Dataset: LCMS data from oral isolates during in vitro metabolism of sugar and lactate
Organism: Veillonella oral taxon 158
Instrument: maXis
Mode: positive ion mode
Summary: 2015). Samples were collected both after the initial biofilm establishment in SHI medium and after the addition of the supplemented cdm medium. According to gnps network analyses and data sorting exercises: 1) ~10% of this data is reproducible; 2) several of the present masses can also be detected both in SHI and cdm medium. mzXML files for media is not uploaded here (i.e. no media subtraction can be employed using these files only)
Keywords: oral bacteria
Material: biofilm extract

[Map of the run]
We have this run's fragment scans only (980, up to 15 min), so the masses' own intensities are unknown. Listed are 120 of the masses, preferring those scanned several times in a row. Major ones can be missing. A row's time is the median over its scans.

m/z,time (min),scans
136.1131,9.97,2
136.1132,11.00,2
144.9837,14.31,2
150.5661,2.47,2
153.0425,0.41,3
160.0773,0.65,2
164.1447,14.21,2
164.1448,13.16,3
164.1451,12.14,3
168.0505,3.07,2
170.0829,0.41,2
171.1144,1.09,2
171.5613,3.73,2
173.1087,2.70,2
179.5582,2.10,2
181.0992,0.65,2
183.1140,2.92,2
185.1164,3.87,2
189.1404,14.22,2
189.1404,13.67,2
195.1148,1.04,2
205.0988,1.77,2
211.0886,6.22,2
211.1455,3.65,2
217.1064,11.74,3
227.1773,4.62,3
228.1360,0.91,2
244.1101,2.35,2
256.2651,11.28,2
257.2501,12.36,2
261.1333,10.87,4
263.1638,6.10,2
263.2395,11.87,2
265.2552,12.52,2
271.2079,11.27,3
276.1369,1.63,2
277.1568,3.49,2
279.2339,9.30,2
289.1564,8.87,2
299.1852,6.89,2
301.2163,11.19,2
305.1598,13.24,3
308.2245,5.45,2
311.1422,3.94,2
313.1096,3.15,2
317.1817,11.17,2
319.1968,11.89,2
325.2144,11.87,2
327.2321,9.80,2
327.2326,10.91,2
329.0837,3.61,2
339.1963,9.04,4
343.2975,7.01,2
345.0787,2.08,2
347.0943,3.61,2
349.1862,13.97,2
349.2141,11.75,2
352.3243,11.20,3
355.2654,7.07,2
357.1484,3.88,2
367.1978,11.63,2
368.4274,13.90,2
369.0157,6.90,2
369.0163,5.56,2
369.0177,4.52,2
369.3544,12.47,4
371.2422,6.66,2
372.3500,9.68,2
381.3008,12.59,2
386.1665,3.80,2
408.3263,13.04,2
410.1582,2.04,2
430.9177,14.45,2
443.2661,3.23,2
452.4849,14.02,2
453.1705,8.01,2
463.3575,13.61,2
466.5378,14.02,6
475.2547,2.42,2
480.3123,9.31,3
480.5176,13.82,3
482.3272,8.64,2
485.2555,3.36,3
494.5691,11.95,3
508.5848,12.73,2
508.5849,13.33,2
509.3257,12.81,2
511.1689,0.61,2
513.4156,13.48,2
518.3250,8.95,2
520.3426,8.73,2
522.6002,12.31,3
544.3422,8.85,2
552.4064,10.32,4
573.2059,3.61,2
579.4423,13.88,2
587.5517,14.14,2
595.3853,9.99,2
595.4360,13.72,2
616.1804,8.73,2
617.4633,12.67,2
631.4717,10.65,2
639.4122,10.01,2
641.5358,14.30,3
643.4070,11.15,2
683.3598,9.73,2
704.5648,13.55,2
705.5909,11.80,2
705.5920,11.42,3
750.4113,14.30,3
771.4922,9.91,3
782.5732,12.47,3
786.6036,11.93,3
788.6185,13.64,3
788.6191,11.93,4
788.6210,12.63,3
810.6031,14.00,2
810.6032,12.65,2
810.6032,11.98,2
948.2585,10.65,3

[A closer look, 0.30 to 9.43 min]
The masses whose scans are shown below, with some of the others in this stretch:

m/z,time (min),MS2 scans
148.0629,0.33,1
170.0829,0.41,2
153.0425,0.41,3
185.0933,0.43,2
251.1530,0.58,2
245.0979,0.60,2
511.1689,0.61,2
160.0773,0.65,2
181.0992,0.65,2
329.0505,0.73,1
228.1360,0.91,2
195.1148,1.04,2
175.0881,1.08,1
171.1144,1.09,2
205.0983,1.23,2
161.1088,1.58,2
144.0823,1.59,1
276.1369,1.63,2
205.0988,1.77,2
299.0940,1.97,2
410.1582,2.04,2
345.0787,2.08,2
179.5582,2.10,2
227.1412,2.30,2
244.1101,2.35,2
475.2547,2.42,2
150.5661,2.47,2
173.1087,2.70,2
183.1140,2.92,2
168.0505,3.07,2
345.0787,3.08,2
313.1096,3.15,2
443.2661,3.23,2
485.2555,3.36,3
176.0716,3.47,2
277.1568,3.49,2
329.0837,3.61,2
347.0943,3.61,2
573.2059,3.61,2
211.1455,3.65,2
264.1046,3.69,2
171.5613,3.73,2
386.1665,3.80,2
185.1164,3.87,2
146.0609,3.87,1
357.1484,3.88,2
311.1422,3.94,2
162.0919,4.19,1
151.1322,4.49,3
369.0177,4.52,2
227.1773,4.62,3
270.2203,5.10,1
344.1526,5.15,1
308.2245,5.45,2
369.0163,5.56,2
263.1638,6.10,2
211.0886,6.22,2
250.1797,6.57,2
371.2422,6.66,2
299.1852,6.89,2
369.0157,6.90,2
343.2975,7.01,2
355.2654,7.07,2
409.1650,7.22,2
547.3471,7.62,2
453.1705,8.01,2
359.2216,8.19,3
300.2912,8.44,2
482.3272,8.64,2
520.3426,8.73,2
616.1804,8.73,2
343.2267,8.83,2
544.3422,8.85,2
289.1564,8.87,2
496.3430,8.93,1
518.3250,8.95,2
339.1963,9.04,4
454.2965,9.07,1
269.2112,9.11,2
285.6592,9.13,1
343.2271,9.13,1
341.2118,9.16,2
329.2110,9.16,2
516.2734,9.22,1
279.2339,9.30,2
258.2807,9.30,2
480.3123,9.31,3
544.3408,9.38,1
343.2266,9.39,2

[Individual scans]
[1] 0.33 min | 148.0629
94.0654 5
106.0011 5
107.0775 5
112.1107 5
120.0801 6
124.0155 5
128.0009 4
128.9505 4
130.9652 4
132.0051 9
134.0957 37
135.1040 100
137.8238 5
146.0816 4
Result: Ion formula probably C5H10NO4+. This scan alone may not settle the call. Much of the strong signal is not assigned to this ion.

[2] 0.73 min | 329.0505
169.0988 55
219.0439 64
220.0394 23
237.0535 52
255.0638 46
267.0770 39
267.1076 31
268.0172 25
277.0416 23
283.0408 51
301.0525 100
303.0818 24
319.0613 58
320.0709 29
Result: Neutral losses: CO to 301.0525, CH2O2 to 283.0408. Formula: undetermined. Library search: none.

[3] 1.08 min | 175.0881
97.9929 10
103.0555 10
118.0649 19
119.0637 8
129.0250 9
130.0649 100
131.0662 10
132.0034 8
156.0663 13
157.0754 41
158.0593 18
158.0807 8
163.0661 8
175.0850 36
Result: Ion C10H11N2O+, likely [M+H]+ of C10H10N2O; structure open.
Fragment ions:
103.0555 C8H7+
118.0649 C8H8N+
130.0649 C9H8N+
157.0754 C10H9N2+
158.0593 C10H8NO+
175.0850 C10H11N2O+ precursor

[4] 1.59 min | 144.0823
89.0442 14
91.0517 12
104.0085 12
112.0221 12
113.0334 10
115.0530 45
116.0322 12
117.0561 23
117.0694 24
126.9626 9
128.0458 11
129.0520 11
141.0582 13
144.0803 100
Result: Ion formula probably C10H10N+.

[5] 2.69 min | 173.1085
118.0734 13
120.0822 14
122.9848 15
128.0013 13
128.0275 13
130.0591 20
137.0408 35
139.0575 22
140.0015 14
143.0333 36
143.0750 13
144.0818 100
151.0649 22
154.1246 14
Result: Ion formula probably C11H13N2+. Much of the strong signal is not assigned to this ion.

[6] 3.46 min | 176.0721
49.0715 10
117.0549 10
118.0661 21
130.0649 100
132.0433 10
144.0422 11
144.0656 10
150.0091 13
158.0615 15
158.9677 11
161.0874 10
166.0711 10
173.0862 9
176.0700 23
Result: Ion C10H10NO2+, likely [M+H]+ of C10H9NO2; structure open.
Fragment ions:
118.0661 C8H8N+
130.0649 C9H8N+
132.0433 C8H6NO+
144.0422 C9H6NO+
158.0615 C10H8NO+
176.0700 C10H10NO2+ precursor

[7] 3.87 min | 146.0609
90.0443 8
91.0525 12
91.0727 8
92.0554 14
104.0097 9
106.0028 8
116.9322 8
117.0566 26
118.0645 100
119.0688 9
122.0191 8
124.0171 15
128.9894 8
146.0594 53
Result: Ion formula C9H8NO+; adduct and structure open.
Fragment ions:
91.0525 C7H7+
118.0645 C8H8N+
146.0594 C9H8NO+ precursor

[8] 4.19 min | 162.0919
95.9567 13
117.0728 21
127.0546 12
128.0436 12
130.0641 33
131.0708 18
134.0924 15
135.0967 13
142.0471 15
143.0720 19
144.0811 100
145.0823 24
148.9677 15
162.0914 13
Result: Ion C10H12NO+, likely [M+H]+ of C10H11NO; structure open.
Fragment ions:
127.0546 C10H7+
130.0641 C9H8N+
144.0811 C10H10N+
162.0914 C10H12NO+ precursor
Possible structures for C10H11NO [M+H]+ (probability):
0.10 Indole-3-ethanol, OCCc1c[nH]c2ccccc12
0.05 Dereplicator Identification - Pediculine, CC1C=C(CO)c2ccncc21
0.04 2-(1H-indol-4-yl)ethanol, OCCc1cccc2[nH]ccc12
0.81 none of these

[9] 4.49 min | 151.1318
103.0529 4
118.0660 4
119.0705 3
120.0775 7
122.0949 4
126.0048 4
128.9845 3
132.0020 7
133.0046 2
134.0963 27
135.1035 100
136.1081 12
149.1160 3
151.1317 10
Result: Ion formula probably C10H16N+. What was isolated is the M+1 isotope of that ion.

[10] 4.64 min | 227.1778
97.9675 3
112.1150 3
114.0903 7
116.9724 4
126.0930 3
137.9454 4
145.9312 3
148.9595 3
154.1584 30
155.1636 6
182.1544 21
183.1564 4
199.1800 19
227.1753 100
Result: Ion C12H23N2O2+, likely [M+H]+ of C12H22N2O2; structure open. Class: Carboxylic acids and derivatives. This scan alone may not settle the call.
Fragment ions:
114.0903 C6H12NO+
154.1584 C10H20N+
182.1544 C11H20NO+
199.1800 C11H23N2O+
227.1753 C12H23N2O2+ precursor
Possible structures for C12H22N2O2 [M+H]+ (probability):
0.44 Cyclo(L-leucyl-leucyl), CC(C)CC1NC(=O)C(CC(C)C)NC1=O
0.05 Cyclo-(Leu-Ile), CCC(C)C1N=C(O)C(CC(C)C)N=C1O
0.04 cyclo(L-isoleucyl-isoleucyl), CCC(C)C1NC(=O)C(C(C)CC)NC1=O
0.47 none of these

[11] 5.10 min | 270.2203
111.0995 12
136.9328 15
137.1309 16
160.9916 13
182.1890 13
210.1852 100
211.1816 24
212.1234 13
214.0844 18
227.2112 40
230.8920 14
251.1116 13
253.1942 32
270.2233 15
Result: Ion formula probably C14H28N3O2+. This scan alone may not settle the call.

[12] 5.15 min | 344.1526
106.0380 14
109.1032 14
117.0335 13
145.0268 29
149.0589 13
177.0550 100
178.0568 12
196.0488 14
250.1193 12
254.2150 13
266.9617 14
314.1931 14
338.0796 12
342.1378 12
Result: Ion C19H22NO5+, likely [M+H]+ of C19H21NO5; structure open.
Fragment ions:
117.0335 C8H5O+
145.0268 C9H5O2+
149.0589 C9H9O2+
177.0550 C10H9O3+
Possible structures for C19H21NO5 [M+H]+ (probability):
0.04 COc1cc(C=CC(=O)NCCc2ccc(O)c(CO)c2)ccc1O
0.04 COc1ccc(C=CC(=O)NCCc2ccc(O)c(OC)c2)cc1O
0.04 n-feruloyl-3-methoxytyramine, COc1cc(C=CC(=O)NCCc2ccc(O)c(OC)c2)ccc1O
0.03 COc1cc(C=CC(=O)NCC(OC)c2ccc(O)cc2)ccc1O
0.85 none of these

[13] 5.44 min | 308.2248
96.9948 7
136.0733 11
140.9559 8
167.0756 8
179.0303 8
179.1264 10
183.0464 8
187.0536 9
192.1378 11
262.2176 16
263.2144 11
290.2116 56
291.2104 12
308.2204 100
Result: Ion formula probably C18H30NO3+.

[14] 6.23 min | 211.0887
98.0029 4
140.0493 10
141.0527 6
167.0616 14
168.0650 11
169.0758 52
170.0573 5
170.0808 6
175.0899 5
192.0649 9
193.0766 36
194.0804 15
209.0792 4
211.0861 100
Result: Ion C13H11N2O+, likely [M+H]+ of C13H10N2O; structure open.
Fragment ions:
140.0493 C10H6N+
167.0616 C11H7N2+
169.0758 C11H9N2+
193.0766 C13H9N2+
Possible structures for C13H10N2O [M+H]+ (probability):
0.43 1-acetyl beta carboline, CC(=O)c1nccc2c1[nH]c1ccccc12
0.57 none of these

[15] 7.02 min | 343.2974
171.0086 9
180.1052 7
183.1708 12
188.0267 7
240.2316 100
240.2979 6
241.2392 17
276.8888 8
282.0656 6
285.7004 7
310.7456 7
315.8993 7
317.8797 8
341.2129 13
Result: Ion formula probably C19H39N2O3+.
Fragment ions:
240.2316 C15H30NO+

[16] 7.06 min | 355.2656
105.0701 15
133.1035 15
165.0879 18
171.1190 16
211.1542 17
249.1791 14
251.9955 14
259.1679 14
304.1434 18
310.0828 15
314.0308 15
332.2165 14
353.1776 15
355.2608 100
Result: Ion formula probably C24H35O2+. This scan alone may not settle the call. Much of the strong signal is not assigned to this ion.

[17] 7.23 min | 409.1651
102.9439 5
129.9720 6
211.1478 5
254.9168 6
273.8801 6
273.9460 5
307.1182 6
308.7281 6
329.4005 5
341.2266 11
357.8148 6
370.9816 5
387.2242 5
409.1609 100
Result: Ion formula probably C22H26NaO6+. This ion alone may not settle the call.

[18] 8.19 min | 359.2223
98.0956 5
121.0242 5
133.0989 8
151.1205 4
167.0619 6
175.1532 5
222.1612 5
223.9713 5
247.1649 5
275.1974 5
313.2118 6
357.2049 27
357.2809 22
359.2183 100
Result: Ion formula probably C20H32NaO4+. This scan alone may not settle the call.

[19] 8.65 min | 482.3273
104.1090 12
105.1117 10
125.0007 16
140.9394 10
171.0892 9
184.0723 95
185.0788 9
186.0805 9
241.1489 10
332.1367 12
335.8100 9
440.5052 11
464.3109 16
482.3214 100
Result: Neutral losses: H2O to 464.3109. Low-mass fragments fit 105.1117 C3H13N4+. Formula: undetermined. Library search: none.

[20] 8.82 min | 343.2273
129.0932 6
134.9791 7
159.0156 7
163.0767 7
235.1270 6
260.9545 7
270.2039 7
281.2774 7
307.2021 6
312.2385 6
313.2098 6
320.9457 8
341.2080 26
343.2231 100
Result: Ion formula probably C20H32NaO3+. This ion alone may not settle the call.

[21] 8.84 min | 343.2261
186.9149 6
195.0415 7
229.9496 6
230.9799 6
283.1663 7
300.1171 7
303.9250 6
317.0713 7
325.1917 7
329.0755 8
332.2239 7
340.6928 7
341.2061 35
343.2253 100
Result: Ion formula probably C20H32NaO3+. This ion alone may not settle the call.

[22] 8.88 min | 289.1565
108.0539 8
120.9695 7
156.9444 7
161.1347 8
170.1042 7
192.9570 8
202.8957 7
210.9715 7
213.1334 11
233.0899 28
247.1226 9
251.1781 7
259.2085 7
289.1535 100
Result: Ion formula probably C12H27NaO4P+. This scan alone may not settle the call.

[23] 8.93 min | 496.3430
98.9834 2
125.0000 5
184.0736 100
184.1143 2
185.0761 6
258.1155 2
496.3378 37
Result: Ion formula C24H51NO7P+; adduct and structure open.
Fragment ions:
125.0000 C2H6O4P+
496.3378 C24H51NO7P+ precursor

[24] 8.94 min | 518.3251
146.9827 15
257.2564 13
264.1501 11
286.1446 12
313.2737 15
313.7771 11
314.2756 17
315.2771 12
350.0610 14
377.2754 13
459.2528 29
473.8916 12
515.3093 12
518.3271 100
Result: Ion formula probably C24H50NNaO7P+. This scan alone may not settle the call.

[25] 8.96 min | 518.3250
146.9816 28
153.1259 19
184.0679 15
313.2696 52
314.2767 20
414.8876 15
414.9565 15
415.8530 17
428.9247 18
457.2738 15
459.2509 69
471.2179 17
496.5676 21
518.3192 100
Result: A weak lead: LPC 16:0, C24H50NO7P, [M+Na]+.

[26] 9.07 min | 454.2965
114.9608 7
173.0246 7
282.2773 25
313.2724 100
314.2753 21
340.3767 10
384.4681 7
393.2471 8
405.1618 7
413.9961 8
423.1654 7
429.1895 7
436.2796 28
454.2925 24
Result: Fragments are those of a lysophosphatidylethanolamine. Mass fits LPE 16:0, C21H44NO7P, as [M+H]+.
Fragment ions:
282.2773 C18H36NO+
313.2724 C19H37O3+
436.2796 C21H43NO6P+
454.2925 C21H45NO7P+ precursor

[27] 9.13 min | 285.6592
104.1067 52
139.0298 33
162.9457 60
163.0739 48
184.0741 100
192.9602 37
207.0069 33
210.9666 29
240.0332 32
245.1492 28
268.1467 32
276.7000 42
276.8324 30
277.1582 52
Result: Formula: undetermined. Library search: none.

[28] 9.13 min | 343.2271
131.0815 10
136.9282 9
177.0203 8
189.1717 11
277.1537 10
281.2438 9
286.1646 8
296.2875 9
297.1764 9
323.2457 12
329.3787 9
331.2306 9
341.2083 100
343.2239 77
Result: Ion formula probably C20H32NaO3+. This scan alone may not settle the call.

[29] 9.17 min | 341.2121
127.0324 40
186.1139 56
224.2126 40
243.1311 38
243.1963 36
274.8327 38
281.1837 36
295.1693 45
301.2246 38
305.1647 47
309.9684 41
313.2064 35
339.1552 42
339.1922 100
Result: Ion formula probably C22H29O3+. This scan alone may not settle the call.

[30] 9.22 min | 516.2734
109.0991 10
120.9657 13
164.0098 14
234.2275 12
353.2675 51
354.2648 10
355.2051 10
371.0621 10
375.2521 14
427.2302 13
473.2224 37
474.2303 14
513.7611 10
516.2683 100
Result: Ion formula probably C23H44NNaO8P+. This ion alone may not settle the call.
Fragment ions:
375.2521 C21H36NaO4+
473.2224 C21H39NaO8P+
516.2683 C23H44NNaO8P+ precursor

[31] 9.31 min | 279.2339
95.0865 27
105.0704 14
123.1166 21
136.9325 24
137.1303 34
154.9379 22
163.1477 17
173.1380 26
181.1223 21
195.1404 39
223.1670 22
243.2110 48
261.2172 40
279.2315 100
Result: Ion formula C18H31O2+; adduct and structure open.

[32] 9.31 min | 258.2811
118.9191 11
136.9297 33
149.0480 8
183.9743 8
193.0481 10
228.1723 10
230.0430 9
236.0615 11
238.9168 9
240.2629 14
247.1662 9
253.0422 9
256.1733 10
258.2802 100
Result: Ion formula probably C16H36NO+. This scan alone may not settle the call.

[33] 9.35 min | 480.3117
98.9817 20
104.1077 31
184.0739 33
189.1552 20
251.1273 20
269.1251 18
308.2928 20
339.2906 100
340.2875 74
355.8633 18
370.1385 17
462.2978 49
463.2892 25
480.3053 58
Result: Ion formula probably C23H47NO7P+. Class: Glycerophospholipids.
Fragment ions:
104.1077 C5H14NO+
251.1273 C14H19O4+
308.2928 C20H38NO+
339.2906 C21H39O3+
462.2978 C23H45NO6P+
480.3053 C23H47NO7P+ precursor

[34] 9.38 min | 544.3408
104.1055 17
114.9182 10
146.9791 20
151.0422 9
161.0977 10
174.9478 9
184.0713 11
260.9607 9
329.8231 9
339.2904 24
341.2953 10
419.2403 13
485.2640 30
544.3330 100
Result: Ion formula probably C26H52NNaO7P+. This ion alone may not settle the call.

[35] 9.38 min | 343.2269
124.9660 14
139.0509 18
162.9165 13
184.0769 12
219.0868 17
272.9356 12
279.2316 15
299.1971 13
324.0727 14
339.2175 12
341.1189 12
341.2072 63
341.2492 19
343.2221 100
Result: Ion formula probably C20H32NaO3+. This scan alone may not settle the call.

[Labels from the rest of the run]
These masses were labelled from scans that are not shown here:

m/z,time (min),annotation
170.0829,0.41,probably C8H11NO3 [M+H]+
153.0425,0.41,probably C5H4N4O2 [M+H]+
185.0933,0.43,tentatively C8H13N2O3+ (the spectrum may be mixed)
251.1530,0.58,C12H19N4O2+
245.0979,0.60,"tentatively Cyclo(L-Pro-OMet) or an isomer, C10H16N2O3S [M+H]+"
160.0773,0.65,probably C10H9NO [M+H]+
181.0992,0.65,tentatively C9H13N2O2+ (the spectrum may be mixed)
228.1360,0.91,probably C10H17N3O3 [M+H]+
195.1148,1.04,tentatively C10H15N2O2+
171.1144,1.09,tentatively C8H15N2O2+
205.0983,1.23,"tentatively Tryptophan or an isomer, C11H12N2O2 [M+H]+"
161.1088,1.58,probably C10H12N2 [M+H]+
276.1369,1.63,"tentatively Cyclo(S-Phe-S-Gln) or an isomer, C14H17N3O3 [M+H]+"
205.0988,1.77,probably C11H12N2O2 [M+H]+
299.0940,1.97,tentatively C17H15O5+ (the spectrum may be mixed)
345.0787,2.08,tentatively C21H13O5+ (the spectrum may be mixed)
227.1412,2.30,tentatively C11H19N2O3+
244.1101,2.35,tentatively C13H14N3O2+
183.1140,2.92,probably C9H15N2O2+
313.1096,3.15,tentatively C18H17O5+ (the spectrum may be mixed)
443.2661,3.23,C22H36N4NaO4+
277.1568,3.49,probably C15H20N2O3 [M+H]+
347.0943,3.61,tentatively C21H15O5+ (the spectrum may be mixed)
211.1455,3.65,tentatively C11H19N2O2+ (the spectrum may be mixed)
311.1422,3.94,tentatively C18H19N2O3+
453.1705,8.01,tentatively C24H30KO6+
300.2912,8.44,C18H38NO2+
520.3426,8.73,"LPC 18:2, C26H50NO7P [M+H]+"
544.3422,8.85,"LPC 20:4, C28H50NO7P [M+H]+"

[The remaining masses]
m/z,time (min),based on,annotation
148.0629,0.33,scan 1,tentatively C5H10NO4+ (the spectrum may be mixed)
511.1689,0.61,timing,probably [2M+Na]+ of the molecule that gives 245.0979 (tentatively Cyclo(L-Pro-OMet) or an isomer)
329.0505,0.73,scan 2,not assigned
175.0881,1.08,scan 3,probably C10H10N2O [M+H]+
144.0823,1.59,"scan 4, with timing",probably [M+H-NH3]+ of the molecule that gives 161.1088 (C10H12N2)
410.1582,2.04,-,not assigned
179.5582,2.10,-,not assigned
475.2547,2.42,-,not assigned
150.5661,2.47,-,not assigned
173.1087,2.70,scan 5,tentatively C11H13N2+ (the spectrum may be mixed)
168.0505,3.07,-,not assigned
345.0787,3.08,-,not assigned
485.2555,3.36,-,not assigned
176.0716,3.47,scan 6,probably C10H9NO2 [M+H]+
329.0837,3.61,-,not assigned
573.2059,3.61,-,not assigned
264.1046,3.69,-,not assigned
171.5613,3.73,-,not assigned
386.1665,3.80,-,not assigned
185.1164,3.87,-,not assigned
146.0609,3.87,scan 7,C9H8NO+
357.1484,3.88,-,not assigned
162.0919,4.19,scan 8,probably C10H11NO [M+H]+
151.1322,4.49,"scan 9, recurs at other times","perhaps an isotope peak of C10H16N+ (perhaps background, or a peak's tail)"
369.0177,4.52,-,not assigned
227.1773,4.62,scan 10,probably C12H22N2O2 [M+H]+
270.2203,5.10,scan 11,tentatively C14H28N3O2+
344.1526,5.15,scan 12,probably C19H21NO5 [M+H]+
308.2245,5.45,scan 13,tentatively C18H30NO3+
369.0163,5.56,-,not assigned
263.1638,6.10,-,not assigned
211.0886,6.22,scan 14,probably C13H10N2O [M+H]+
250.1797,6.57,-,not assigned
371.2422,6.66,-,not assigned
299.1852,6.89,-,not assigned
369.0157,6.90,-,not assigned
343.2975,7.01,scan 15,tentatively C19H39N2O3+
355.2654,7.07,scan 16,tentatively C24H35O2+ (the spectrum may be mixed)
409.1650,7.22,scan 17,tentatively C22H26NaO6+
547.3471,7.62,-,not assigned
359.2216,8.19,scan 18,tentatively C20H32NaO4+
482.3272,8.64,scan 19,not assigned
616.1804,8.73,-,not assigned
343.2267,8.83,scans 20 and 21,tentatively C20H32NaO3+
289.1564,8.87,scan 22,tentatively C12H27NaO4P+
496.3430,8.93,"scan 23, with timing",probably [M+H]+ of the molecule that gives 518.3250 (tentatively LPC 16:0)
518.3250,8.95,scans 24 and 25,"tentatively LPC 16:0, C24H50NO7P [M+Na]+"
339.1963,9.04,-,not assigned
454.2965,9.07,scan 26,"LPE 16:0, C21H44NO7P [M+H]+"
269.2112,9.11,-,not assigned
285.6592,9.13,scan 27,not assigned
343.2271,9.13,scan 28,tentatively C20H32NaO3+
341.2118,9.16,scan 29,tentatively C22H29O3+
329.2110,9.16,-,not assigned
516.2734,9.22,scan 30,tentatively C23H44NNaO8P+
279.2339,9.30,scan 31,probably C18H31O2+
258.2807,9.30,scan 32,tentatively C16H36NO+
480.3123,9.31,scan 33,tentatively C23H47NO7P+
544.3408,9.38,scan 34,tentatively C26H52NNaO7P+
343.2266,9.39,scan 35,tentatively C20H32NaO3+

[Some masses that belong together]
- At 0.60 min, 2 masses probably come from one molecule, tentatively Cyclo(L-Pro-OMet) or an isomer (C10H16N2O3S): 245.0979 [M+H]+ and 511.1689 [2M+Na]+.
- At 1.58 min, 2 masses probably come from one molecule, C10H12N2: 161.1088 [M+H]+ and 144.0823 [M+H-NH3]+.
- At 8.95 min, 2 masses probably come from one molecule, tentatively LPC 16:0 (C24H50NO7P): 518.3250 [M+Na]+ and 496.3430 [M+H]+.